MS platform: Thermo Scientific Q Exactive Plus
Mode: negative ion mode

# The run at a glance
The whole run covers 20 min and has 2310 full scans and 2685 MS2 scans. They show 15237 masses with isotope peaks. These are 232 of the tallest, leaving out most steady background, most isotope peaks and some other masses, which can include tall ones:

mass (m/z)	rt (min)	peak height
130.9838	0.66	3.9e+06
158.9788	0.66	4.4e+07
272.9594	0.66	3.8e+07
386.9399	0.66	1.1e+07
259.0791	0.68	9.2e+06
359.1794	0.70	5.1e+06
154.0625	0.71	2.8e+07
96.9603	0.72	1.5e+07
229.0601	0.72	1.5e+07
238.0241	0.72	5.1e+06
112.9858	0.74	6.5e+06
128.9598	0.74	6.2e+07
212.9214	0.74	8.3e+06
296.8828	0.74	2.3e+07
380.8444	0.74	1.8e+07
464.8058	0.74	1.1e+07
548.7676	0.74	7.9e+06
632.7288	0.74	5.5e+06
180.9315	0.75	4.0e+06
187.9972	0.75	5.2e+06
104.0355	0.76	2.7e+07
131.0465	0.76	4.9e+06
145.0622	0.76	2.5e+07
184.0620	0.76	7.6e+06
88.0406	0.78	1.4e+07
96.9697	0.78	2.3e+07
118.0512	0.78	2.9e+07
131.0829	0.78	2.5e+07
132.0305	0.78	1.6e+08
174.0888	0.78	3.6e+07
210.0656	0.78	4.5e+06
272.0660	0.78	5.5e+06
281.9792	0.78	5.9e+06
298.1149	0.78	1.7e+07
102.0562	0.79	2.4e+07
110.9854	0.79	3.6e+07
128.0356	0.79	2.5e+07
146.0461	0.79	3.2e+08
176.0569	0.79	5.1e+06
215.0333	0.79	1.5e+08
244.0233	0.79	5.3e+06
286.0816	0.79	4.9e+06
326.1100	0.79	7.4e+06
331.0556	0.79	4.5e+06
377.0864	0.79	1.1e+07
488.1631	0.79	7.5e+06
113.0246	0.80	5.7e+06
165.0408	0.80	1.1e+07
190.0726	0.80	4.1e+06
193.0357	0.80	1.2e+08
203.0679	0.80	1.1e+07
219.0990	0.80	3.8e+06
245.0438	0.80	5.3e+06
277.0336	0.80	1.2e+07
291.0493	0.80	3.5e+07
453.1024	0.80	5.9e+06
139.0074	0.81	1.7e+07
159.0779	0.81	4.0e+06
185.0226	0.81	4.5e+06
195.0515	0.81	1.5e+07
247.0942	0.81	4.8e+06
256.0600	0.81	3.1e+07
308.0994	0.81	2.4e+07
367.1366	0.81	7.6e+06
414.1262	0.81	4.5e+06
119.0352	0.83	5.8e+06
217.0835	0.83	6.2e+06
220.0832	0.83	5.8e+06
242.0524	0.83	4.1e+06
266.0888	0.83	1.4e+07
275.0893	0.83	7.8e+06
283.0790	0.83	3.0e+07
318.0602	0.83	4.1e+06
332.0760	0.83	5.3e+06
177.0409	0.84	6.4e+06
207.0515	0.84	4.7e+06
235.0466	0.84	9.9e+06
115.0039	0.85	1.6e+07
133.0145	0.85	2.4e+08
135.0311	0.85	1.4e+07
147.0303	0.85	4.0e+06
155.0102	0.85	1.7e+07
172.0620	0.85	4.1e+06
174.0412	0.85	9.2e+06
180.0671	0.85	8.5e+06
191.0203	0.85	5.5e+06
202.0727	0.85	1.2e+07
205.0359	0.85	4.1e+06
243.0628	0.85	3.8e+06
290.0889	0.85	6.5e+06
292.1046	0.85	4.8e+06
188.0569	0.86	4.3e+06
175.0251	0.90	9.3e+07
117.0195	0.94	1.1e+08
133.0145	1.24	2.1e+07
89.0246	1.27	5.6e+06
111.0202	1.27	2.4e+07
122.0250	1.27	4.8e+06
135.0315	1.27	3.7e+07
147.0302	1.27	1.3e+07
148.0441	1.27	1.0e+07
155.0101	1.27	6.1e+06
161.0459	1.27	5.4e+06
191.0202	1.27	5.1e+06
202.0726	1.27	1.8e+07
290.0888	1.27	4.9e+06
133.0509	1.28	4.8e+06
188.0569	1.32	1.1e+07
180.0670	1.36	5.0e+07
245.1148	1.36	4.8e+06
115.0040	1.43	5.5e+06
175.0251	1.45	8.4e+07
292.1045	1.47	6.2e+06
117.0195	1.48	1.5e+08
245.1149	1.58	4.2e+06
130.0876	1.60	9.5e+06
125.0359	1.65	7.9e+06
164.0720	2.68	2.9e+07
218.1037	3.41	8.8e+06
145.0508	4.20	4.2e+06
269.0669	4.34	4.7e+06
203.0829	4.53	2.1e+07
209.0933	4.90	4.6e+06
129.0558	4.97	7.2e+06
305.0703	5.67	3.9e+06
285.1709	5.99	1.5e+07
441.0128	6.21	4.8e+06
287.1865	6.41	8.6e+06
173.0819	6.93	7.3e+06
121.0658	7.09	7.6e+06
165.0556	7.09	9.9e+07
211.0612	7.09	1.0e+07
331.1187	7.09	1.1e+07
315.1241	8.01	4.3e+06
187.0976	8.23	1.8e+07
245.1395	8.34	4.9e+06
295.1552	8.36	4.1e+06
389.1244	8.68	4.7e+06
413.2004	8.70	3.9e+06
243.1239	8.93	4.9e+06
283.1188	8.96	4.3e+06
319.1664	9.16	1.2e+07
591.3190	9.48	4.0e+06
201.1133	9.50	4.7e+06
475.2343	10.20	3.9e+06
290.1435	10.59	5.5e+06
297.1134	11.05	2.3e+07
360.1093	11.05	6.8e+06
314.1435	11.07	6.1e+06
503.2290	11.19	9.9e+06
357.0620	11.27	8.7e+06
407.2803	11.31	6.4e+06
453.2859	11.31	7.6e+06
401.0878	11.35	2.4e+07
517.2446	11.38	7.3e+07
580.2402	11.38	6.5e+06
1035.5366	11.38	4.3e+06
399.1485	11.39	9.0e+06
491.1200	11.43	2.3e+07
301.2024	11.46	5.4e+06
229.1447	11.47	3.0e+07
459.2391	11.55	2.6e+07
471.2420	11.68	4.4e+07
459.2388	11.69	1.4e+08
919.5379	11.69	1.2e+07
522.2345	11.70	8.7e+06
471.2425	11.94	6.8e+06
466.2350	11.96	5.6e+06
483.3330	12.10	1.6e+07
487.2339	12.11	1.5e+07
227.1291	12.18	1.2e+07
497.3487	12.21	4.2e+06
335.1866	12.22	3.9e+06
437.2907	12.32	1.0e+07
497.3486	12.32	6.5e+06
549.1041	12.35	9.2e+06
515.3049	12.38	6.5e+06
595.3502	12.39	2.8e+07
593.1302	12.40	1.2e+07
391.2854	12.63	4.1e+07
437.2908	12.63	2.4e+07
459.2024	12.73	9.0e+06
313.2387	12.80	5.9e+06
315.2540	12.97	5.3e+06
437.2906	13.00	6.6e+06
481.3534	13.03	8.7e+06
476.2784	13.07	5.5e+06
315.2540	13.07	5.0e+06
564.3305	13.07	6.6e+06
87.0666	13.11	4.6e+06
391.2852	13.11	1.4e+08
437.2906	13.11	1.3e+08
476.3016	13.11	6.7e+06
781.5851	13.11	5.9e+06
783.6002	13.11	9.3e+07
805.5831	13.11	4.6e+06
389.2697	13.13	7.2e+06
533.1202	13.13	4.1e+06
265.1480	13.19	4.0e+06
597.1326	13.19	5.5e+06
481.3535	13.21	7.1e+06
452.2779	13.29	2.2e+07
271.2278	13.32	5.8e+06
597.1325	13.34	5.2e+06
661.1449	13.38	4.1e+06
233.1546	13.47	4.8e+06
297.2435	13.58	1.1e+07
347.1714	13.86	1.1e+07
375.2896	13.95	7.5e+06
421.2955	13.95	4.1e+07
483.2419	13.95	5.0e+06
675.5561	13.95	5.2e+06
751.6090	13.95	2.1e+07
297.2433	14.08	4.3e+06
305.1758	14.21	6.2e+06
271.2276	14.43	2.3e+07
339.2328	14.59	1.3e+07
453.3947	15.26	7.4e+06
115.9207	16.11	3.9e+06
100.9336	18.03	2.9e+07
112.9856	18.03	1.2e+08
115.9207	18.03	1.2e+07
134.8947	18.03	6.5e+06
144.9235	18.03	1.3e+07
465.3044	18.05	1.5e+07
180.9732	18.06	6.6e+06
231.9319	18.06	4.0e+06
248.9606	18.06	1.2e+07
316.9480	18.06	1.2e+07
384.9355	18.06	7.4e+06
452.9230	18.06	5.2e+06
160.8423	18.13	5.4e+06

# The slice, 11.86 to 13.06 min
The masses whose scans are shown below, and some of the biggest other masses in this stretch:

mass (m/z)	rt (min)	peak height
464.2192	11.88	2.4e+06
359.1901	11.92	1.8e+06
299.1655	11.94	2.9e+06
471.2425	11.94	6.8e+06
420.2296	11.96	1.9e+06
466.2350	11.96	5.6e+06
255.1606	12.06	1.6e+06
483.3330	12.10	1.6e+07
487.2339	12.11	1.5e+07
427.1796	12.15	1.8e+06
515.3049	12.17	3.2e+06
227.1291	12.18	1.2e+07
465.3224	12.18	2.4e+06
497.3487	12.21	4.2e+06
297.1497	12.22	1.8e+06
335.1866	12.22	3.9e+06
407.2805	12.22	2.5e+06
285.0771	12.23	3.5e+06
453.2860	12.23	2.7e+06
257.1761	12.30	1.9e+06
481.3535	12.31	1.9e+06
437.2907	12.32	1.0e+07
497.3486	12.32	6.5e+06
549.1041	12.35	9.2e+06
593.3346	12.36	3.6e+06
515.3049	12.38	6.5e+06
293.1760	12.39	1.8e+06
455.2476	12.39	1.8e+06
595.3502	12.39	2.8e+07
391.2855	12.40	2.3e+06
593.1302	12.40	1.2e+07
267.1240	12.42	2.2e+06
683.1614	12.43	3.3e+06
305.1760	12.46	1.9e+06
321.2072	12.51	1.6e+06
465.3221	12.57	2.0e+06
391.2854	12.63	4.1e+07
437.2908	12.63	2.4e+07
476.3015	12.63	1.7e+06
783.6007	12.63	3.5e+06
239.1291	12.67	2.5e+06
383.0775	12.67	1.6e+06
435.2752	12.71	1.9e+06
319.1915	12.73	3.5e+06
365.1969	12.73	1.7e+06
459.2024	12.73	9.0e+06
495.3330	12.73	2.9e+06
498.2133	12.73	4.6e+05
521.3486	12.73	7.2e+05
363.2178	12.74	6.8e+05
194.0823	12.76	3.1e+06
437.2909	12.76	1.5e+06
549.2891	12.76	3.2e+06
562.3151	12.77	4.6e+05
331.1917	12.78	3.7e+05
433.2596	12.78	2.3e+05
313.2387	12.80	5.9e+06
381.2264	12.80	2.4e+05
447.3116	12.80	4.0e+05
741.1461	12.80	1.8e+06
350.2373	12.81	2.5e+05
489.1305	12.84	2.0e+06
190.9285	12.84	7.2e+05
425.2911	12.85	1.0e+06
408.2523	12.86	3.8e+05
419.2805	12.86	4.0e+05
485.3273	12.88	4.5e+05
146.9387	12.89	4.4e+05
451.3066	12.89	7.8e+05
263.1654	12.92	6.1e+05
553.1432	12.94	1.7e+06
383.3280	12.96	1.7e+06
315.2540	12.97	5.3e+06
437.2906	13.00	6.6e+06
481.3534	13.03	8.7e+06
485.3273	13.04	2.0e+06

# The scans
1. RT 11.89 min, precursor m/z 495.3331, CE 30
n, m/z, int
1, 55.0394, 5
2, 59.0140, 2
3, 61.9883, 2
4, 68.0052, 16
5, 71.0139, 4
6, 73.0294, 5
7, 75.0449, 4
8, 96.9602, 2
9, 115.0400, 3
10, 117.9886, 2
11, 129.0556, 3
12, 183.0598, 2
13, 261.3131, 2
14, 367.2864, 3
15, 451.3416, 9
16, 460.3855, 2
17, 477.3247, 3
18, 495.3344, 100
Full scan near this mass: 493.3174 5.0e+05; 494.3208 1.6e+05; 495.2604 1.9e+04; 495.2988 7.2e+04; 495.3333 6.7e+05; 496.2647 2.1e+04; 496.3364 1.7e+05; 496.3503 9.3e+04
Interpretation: Best ion formula, uncertain: C28H47O7-.

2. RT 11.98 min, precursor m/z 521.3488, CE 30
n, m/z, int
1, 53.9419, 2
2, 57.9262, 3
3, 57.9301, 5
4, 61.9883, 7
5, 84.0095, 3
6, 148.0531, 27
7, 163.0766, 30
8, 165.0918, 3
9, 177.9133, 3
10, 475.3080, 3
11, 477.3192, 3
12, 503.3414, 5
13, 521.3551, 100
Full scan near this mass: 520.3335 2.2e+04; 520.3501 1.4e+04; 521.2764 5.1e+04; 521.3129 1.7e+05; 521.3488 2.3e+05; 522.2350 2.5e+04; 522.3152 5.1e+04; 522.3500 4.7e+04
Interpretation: Tentative formulas, best first: C31H45N4O3-, score 0.09. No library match. The spectrum may be mixed.

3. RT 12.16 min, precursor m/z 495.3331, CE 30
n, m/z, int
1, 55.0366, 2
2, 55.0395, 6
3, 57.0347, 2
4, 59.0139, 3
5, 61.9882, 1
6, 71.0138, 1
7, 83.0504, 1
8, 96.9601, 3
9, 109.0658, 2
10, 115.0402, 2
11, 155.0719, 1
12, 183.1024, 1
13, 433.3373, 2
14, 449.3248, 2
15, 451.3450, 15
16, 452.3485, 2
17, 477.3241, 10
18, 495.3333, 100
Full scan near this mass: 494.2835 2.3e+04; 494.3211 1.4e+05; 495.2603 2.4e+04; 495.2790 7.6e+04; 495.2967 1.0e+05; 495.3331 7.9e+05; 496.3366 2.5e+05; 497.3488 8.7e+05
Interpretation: Best ion formula, uncertain: C28H47O7-. Estimated probability 0.51.
Fragment ions:
  57.0347: C3H5O-
  59.0139: C2H3O2-
  71.0138: C3H3O2-
  83.0504: C5H7O-
  109.0658: C7H9O-
  115.0402: C5H7O3-
  155.0719: C8H11O3-
  183.1024: C10H15O3-
  451.3450: C27H47O5- loss of CO2
  477.3241: C28H45O6- loss of H2O
  495.3333: C28H47O7- (precursor)

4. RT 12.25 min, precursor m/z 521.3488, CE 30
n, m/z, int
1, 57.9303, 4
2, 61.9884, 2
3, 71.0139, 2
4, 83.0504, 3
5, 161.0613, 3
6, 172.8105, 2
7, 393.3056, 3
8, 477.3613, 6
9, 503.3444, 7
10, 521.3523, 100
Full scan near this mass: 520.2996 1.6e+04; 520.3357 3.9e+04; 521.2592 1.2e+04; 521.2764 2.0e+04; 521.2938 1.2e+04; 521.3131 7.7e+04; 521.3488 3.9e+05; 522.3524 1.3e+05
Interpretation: Formula: undetermined. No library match.

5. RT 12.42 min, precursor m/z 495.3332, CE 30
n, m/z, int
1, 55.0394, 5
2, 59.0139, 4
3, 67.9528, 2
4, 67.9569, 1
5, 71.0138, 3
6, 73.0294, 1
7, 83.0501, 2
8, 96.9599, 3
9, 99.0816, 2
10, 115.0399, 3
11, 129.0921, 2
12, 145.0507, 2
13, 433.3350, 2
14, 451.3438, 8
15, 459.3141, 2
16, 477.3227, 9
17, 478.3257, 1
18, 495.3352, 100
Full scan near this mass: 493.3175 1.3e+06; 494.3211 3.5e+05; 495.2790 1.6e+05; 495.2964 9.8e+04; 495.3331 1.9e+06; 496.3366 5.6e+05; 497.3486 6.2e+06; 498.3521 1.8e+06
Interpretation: Best ion formula, uncertain: C28H47O7-. This scan alone may not settle the call. Estimated probability 0.77.
Fragment ions:
  59.0139: C2H3O2-
  71.0138: C3H3O2-
  73.0294: C3H5O2-
  83.0501: C5H7O-
  99.0816: C6H11O-
  115.0399: C5H7O3-
  129.0921: C7H13O2-
  145.0507: C6H9O4-
  451.3438: C27H47O5- loss of CO2
  477.3227: C28H45O6- loss of H2O
  495.3352: C28H47O7- (precursor)

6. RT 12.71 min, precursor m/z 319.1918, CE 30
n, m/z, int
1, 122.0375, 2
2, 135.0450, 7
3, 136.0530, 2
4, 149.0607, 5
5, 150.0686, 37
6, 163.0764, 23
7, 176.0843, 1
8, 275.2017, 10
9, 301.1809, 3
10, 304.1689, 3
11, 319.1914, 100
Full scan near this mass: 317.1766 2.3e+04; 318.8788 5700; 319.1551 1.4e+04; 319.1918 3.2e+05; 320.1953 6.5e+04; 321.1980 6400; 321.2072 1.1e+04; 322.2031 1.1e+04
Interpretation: Ion formula C19H27O4-; adduct and structure open. Estimated probability 1.00.
Fragment ions:
  135.0450: C8H7O2-
  149.0607: C9H9O2-
  150.0686: C9H10O2-•
  163.0764: C10H11O2-
  275.2017: C18H27O2- loss of CO2
  301.1809: C19H25O3- loss of H2O
  319.1914: C19H27O4- (precursor)

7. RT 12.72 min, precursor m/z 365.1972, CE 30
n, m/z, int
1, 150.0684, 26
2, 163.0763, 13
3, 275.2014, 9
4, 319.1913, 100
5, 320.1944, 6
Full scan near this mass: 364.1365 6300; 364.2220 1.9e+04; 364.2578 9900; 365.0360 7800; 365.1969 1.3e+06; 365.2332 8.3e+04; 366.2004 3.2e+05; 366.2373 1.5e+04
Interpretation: Ion formula C20H29O6-; adduct and structure open. Estimated probability 1.00.
Fragment ions:
  150.0684: C9H10O2-•
  163.0763: C10H11O2-
  275.2014: C18H27O2- loss of C2H2O4
  319.1913: C19H27O4- loss of CH2O2

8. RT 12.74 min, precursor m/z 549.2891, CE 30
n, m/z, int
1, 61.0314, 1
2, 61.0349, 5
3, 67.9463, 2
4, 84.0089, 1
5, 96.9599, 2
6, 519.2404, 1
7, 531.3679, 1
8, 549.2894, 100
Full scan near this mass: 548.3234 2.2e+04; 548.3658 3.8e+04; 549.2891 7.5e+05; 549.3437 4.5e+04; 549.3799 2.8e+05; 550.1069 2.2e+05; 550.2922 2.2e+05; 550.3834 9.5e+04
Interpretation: Best ion formula, uncertain: C30H45O7S-.

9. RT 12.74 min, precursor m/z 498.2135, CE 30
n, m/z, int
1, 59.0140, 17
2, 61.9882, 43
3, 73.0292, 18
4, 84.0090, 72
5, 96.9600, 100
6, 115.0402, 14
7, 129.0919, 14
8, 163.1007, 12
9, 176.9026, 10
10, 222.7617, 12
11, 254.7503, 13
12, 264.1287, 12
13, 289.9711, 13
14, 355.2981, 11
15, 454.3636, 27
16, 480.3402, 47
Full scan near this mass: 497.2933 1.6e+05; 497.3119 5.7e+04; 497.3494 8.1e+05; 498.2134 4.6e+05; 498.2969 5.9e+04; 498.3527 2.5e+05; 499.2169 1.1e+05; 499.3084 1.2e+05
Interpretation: Formula: undetermined. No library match.

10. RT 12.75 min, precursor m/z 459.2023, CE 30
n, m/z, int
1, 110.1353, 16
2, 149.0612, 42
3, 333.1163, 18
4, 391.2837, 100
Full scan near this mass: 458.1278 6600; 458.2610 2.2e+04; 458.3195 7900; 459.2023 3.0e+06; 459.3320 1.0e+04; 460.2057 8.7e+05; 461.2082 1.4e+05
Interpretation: Best ion formula, uncertain: C25H31O8-.

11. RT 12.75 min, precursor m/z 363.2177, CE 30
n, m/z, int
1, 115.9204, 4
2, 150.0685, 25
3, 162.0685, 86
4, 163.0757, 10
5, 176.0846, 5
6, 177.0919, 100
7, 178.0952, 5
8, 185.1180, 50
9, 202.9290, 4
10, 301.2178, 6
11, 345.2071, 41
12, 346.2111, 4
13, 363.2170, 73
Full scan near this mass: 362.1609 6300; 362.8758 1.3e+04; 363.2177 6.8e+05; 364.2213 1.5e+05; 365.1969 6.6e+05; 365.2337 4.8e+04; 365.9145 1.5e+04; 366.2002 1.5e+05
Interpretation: Ion formula C21H31O5-; adduct and structure open. Estimated probability 1.00.
Fragment ions:
  150.0685: C9H10O2-•
  162.0685: C10H10O2-•
  163.0757: C10H11O2-
  177.0919: C11H13O2-
  185.1180: C10H17O3-
  301.2178: C20H29O2- loss of CH2O3
  345.2071: C21H29O4- loss of H2O
  363.2170: C21H31O5- (precursor)

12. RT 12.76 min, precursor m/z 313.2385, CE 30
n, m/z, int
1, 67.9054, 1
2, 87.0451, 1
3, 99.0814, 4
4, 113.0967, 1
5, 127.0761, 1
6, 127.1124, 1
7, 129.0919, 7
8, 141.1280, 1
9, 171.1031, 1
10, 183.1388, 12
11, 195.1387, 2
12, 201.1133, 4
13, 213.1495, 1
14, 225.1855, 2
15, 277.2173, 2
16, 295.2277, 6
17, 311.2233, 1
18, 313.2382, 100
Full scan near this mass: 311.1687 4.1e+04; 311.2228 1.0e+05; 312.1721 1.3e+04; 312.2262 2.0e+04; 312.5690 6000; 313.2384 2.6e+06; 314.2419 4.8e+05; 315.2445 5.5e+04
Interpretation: [M-H]- of C18H34O4. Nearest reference: FA 18:1;O2; the fit is partial. (fatty acid).
Fragment ions:
  99.0814: C6H11O-
  127.0761: C7H11O2-
  129.0919: C7H13O2-
  183.1388: C11H19O2-
  195.1387: C12H19O2-
  277.2173: C18H29O2- loss of 2 H2O
  295.2277: C18H31O3- loss of H2O
  313.2382: C18H33O4- (precursor)

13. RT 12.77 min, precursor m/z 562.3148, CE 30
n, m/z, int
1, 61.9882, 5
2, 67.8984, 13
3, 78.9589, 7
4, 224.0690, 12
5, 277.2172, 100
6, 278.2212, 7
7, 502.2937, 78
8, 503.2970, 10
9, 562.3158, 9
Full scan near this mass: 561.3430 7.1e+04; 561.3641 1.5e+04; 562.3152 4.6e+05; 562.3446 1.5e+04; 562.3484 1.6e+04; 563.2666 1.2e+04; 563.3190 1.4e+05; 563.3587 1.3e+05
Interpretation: Level 3: LPC 18:3 | C26H48NO7P | [M+HCOO]-.
Fragment ions:
  78.9589: O3P-
  224.0690: C7H15NO5P-
  277.2172: C18H29O2-
  502.2937: C25H45NO7P- loss of C2H4O2
  562.3158: C27H49NO9P- (precursor)

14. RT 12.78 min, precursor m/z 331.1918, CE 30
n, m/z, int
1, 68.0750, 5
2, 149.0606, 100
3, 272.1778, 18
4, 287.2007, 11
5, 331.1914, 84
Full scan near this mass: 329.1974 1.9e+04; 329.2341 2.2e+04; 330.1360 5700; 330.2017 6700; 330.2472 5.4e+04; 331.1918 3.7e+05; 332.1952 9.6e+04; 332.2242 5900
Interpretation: C20H27O4-; most likely C20H28O4 as [M-H]-. No structure assigned. Estimated probability 0.99.
Fragment ions:
  149.0606: C9H9O2-
  272.1778: C18H24O2-•
  287.2007: C19H27O2- loss of CO2
  331.1914: C20H27O4- (precursor)
Structure candidates for C20H28O4 [M-H]-, most likely first:
  7'-carboxy-gamma-tocotrienol, CC(=CCCC1(C)CCc2cc(O)c(C)c(C)c2O1)CCC(=O)O (39%)
  CCOC(=O)C(C)=CCCC1(C)CCc2cc(O)c(C)c(C)c2O1 (20%)
  CC(C)=CCc1c(O)c(C)c(C)c2c1CCC(C)(CCC(=O)O)O2 (4%)
  none of these (37%)

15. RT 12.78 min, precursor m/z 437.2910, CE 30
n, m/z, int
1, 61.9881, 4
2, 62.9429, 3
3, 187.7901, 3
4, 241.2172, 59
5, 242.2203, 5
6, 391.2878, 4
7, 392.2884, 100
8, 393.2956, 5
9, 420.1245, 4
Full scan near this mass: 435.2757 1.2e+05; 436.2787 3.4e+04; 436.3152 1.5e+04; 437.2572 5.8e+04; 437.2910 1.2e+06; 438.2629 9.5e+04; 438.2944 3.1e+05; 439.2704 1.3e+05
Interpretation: Ion formula C25H41O6-; adduct and structure open. This scan alone may not settle the call. Much of the strong signal is not assigned to this ion.

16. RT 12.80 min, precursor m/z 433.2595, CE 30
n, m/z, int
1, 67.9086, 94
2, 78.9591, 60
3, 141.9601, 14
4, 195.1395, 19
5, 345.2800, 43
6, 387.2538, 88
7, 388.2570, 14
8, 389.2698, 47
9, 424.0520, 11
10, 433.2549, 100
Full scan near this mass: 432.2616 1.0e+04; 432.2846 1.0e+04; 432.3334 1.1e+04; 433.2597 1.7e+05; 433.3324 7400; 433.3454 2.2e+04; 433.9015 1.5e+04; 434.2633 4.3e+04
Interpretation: Neutral losses: CO2 to 389.2698, CH2O2 to 387.2538. Formula: undetermined. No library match.

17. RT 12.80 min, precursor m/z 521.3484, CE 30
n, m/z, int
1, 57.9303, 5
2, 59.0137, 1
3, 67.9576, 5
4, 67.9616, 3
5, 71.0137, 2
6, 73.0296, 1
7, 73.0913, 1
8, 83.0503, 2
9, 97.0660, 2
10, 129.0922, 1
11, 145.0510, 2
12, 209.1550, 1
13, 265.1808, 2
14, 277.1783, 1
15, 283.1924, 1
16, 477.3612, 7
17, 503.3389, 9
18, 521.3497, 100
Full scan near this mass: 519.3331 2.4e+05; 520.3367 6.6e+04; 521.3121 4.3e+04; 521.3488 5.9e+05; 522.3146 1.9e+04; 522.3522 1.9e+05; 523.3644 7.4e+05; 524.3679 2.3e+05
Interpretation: Best ion formula, uncertain: C30H49O7-.

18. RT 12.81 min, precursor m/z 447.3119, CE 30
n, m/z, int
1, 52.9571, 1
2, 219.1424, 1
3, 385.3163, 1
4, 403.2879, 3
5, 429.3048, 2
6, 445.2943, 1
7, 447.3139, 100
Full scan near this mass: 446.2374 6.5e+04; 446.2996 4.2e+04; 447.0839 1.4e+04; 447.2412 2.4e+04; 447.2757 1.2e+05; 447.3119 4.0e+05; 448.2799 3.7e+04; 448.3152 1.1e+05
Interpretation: Best ion formula, uncertain: C27H43O5-.

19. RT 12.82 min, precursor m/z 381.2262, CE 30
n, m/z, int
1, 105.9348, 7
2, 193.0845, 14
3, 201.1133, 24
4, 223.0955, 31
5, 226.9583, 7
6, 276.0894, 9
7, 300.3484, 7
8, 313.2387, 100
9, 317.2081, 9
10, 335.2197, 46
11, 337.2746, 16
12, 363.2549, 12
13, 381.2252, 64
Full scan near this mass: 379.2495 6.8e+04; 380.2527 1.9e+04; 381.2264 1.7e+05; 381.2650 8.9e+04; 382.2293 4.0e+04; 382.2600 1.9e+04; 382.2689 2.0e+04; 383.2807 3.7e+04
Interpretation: Ion formula C19H34NaO6-; adduct and structure open. Estimated probability 0.94. Likely class: Fatty Acyls. Another ion of the same compound would help confirm this.
Fragment ions:
  193.0845: C9H14NaO3-
  201.1133: C10H17O4-
  223.0955: C10H16NaO4-
  313.2387: C18H33O4- loss of CHNaO2
  317.2081: C18H30NaO3- loss of CH2O2 + H2O
  335.2197: C18H32NaO4- loss of CH2O2
  381.2252: C19H34NaO6- (precursor)

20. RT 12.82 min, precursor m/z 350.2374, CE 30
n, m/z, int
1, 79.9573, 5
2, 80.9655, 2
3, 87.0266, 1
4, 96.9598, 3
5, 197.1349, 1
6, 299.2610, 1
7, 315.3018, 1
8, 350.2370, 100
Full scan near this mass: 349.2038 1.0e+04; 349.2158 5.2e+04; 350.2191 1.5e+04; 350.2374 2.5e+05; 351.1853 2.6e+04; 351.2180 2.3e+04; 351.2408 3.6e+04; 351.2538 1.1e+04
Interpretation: Best ion formula, uncertain: C17H36NO4S-. Estimated probability 0.62.
Fragment ions:
  80.9655: HO3S-
  87.0266: C4H7S-
  96.9598: HO4S-
  350.2370: C17H36NO4S- (precursor)
Structure candidates for C17H37NO4S [M-H]-, most likely first:
  Capnine, CC(C)CCCCCCCCCCCC(O)C(N)CS(=O)(=O)O (26%)
  none of these (74%)

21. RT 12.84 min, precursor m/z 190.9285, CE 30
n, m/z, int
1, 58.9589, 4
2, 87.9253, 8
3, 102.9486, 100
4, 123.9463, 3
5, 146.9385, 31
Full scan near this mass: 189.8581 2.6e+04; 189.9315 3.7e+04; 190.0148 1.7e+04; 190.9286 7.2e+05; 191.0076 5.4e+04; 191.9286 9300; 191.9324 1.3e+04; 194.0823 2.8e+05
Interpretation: Reads as inorganic or metal-containing ion. Estimated probability 0.80.

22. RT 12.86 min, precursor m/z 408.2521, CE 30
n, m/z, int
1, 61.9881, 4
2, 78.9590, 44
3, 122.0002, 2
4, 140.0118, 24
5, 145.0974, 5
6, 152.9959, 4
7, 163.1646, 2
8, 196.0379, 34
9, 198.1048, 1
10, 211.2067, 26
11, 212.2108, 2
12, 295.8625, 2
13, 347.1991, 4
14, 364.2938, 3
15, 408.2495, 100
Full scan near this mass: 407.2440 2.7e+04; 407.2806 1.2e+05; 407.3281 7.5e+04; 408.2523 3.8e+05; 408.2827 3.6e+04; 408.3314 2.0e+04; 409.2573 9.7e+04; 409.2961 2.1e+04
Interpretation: Ion formula C19H39NO6P-; adduct and structure open. Estimated probability 1.00. Likely class: Glycerophospholipids.
Fragment ions:
  78.9590: O3P-
  140.0118: C2H7NO4P-
  152.9959: C3H6O5P-
  196.0379: C5H11NO5P-
  211.2067: C14H27O-
  347.1991: C17H32O5P- loss of C2H7NO
  408.2495: C19H39NO6P- (precursor)

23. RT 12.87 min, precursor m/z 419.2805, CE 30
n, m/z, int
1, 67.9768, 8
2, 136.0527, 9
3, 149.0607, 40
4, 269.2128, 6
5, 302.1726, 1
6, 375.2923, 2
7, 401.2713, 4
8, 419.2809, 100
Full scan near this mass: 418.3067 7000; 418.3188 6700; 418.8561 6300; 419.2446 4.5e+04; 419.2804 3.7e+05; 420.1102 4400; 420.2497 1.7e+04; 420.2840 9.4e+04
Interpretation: Ion formula C25H39O5-; adduct and structure open. Estimated probability 1.00. Likely class: Prenol lipids.
Fragment ions:
  136.0527: C8H8O2-•
  149.0607: C9H9O2-
  269.2128: C16H29O3-
  401.2713: C25H37O4- loss of H2O
  419.2809: C25H39O5- (precursor)

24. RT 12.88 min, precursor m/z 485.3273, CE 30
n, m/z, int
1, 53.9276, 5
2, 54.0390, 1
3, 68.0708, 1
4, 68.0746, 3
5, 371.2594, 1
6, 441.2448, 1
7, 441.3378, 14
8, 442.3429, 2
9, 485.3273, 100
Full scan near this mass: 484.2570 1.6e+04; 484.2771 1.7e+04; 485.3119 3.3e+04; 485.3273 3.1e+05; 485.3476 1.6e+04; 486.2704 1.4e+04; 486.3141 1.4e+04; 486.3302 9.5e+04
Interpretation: C30H45O5-; most likely C30H46O5 as [M-H]-. No structure assigned. Estimated probability 0.81.
Fragment ions:
  441.3378: C29H45O3- loss of CO2
  485.3273: C30H45O5- (precursor)
Structure candidates for C30H46O5 [M-H]-, most likely first:
  Quinovic acid, CC1CCC2(C(=O)O)CCC3(C(=O)O)C(=CCC4C5(C)CCC(O)C(C)(C)C5CCC43C)C2C1C (12%)
  C=C(C)C1CCC2(C(=O)O)CCC3(C)C(CCC4C5(C)C(O)CCC(C)(C(=O)O)C5CCC43C)C12 (12%)
  C=C(C)C1CCC2(C(=O)O)CCC3(C(=O)O)C(CCC4C5(C)CCC(O)C(C)(C)C5CCC43C)C12 (9%)
  none of these (67%)

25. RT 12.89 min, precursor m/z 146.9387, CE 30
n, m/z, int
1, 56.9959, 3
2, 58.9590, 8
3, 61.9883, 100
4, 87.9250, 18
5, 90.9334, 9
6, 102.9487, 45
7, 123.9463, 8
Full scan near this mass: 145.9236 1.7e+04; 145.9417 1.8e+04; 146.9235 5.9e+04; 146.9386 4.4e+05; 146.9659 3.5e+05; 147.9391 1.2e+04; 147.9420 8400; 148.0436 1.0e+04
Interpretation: Reads as inorganic or metal-containing ion. Estimated probability 0.80.

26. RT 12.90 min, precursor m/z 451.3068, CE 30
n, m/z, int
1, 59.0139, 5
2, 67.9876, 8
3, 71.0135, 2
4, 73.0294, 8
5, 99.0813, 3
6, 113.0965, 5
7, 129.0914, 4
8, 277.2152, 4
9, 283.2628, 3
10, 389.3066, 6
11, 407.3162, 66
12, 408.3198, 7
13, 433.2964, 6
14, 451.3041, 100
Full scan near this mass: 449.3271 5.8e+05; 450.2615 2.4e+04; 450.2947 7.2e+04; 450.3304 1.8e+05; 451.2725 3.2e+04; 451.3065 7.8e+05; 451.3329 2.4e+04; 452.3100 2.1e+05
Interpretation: C26H43O6-; most likely C26H44O6 as [M-H]-. No structure assigned. Estimated probability 0.93.
Fragment ions:
  59.0139: C2H3O2-
  73.0294: C3H5O2-
  99.0813: C6H11O-
  113.0965: C7H13O-
  129.0914: C7H13O2-
  283.2628: C18H35O2-
  389.3066: C25H41O3- loss of CH2O3
  407.3162: C25H43O4- loss of CO2
  433.2964: C26H41O5- loss of H2O
  451.3041: C26H43O6- (precursor)

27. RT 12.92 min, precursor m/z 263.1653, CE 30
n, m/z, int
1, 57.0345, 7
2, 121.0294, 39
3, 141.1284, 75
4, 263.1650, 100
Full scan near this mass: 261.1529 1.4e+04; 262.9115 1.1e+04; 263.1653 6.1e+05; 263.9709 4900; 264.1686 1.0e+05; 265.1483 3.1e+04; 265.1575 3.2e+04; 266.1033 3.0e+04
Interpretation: Ion formula C16H23O3-; adduct and structure open. Estimated probability 1.00. Likely class: Phenols.
Fragment ions:
  57.0345: C3H5O-
  121.0294: C7H5O2-
  141.1284: C9H17O-
  263.1650: C16H23O3- (precursor)

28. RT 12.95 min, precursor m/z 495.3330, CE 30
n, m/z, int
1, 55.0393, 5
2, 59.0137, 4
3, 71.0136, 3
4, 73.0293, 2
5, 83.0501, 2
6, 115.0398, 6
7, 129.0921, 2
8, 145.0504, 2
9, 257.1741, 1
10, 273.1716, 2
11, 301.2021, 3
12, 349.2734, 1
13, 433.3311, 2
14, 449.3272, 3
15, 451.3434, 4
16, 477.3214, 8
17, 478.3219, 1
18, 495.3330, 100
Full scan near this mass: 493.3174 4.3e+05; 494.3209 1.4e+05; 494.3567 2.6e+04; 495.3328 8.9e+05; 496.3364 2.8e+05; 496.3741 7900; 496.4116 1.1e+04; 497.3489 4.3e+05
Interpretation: Ion formula C28H47O7-; adduct and structure open. Estimated probability 0.98.
Fragment ions:
  59.0137: C2H3O2-
  71.0136: C3H3O2-
  73.0293: C3H5O2-
  83.0501: C5H7O-
  115.0398: C5H7O3-
  129.0921: C7H13O2-
  145.0504: C6H9O4-
  273.1716: C14H25O5-
  301.2021: C16H29O5-
  349.2734: C22H37O3-
  433.3311: C27H45O4- loss of CH2O3
  449.3272: C27H45O5- loss of CH2O2
  451.3434: C27H47O5- loss of CO2
  477.3214: C28H45O6- loss of H2O
  495.3330: C28H47O7- (precursor)

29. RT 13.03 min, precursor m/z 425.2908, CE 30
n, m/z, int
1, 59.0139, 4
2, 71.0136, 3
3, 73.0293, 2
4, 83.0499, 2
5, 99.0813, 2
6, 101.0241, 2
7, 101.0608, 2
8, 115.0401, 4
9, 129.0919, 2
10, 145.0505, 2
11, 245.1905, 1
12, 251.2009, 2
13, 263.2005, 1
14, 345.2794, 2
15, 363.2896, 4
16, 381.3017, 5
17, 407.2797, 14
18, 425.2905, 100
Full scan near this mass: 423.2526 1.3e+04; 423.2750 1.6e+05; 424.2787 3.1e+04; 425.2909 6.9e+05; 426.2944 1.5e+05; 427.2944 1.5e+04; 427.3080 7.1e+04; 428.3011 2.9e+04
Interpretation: C24H41O6-; most likely C24H42O6 as [M-H]-. No structure assigned. Estimated probability 0.96.
Fragment ions:
  59.0139: C2H3O2-
  71.0136: C3H3O2-
  73.0293: C3H5O2-
  83.0499: C5H7O-
  99.0813: C6H11O-
  101.0241: C4H5O3-
  101.0608: C5H9O2-
  115.0401: C5H7O3-
  129.0919: C7H13O2-
  145.0505: C6H9O4-
  245.1905: C17H25O-
  251.2009: C16H27O2-
  263.2005: C17H27O2-
  345.2794: C23H37O2- loss of CH4O4
  363.2896: C23H39O3- loss of CH2O3
  381.3017: C23H41O4- loss of CO2
  407.2797: C24H39O5- loss of H2O
  425.2905: C24H41O6- (precursor)

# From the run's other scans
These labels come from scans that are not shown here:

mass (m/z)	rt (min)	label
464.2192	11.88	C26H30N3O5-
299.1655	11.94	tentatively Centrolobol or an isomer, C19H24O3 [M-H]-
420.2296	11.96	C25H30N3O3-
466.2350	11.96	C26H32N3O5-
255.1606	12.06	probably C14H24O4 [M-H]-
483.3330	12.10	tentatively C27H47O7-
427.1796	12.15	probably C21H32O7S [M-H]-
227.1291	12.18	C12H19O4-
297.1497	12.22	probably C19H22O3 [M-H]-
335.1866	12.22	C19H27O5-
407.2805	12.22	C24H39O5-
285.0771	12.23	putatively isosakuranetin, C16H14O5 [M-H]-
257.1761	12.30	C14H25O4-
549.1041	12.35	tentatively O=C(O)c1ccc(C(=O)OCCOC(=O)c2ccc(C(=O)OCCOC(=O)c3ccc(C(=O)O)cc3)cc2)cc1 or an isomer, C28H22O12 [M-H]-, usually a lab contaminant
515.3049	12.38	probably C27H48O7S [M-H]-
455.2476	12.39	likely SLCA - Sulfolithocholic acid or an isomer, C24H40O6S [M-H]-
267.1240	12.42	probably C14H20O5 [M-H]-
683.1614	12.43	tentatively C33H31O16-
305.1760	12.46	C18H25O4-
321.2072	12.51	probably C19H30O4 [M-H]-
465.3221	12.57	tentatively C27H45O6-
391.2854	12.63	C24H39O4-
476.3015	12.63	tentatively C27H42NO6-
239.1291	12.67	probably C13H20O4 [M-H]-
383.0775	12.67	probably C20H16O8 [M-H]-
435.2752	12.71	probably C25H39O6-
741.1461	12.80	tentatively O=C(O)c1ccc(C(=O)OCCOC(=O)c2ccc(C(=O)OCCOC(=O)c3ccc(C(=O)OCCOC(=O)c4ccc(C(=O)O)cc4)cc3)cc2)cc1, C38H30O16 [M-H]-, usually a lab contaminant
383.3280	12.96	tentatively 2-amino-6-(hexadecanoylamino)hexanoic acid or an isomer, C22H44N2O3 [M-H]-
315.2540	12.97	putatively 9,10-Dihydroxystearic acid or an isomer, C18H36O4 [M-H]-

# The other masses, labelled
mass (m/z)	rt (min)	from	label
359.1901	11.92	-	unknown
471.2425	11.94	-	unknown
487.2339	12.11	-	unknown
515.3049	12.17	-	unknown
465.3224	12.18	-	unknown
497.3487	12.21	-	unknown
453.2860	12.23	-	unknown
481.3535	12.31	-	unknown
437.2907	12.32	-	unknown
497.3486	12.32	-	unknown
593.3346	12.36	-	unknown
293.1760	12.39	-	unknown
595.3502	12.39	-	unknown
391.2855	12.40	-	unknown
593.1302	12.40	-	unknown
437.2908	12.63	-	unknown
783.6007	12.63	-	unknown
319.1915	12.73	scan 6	C19H27O4-
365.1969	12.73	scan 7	C20H29O6-
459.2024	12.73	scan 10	tentatively C25H31O8-
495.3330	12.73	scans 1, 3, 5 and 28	tentatively C28H47O7-
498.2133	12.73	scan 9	unknown
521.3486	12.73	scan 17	tentatively C30H49O7-
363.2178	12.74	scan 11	C21H31O5-
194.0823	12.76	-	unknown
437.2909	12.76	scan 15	probably C25H41O6- (the spectrum may be mixed)
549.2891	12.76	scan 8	tentatively C30H45O7S-
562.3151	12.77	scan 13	LPC 18:3, C26H48NO7P [M+HCOO]-
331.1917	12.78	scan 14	probably C20H28O4 [M-H]-
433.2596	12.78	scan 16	unknown
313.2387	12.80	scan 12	tentatively FA 18:1;O2 or an isomer, C18H34O4 [M-H]-
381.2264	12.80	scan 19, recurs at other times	probably C19H34NaO6- (perhaps background, or a peak's tail)
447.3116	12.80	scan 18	tentatively C27H43O5-
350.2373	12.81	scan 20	tentatively C17H36NO4S-
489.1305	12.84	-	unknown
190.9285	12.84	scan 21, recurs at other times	probably an inorganic or metal-containing ion (perhaps background, or a peak's tail)
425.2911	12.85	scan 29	probably C24H42O6 [M-H]-
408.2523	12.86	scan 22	C19H39NO6P-
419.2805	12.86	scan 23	C25H39O5-
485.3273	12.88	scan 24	probably C30H46O5 [M-H]-
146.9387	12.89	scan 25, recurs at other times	probably an inorganic or metal-containing ion (perhaps background, or a peak's tail)
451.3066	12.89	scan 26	probably C26H44O6 [M-H]-
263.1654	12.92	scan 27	C16H23O3-
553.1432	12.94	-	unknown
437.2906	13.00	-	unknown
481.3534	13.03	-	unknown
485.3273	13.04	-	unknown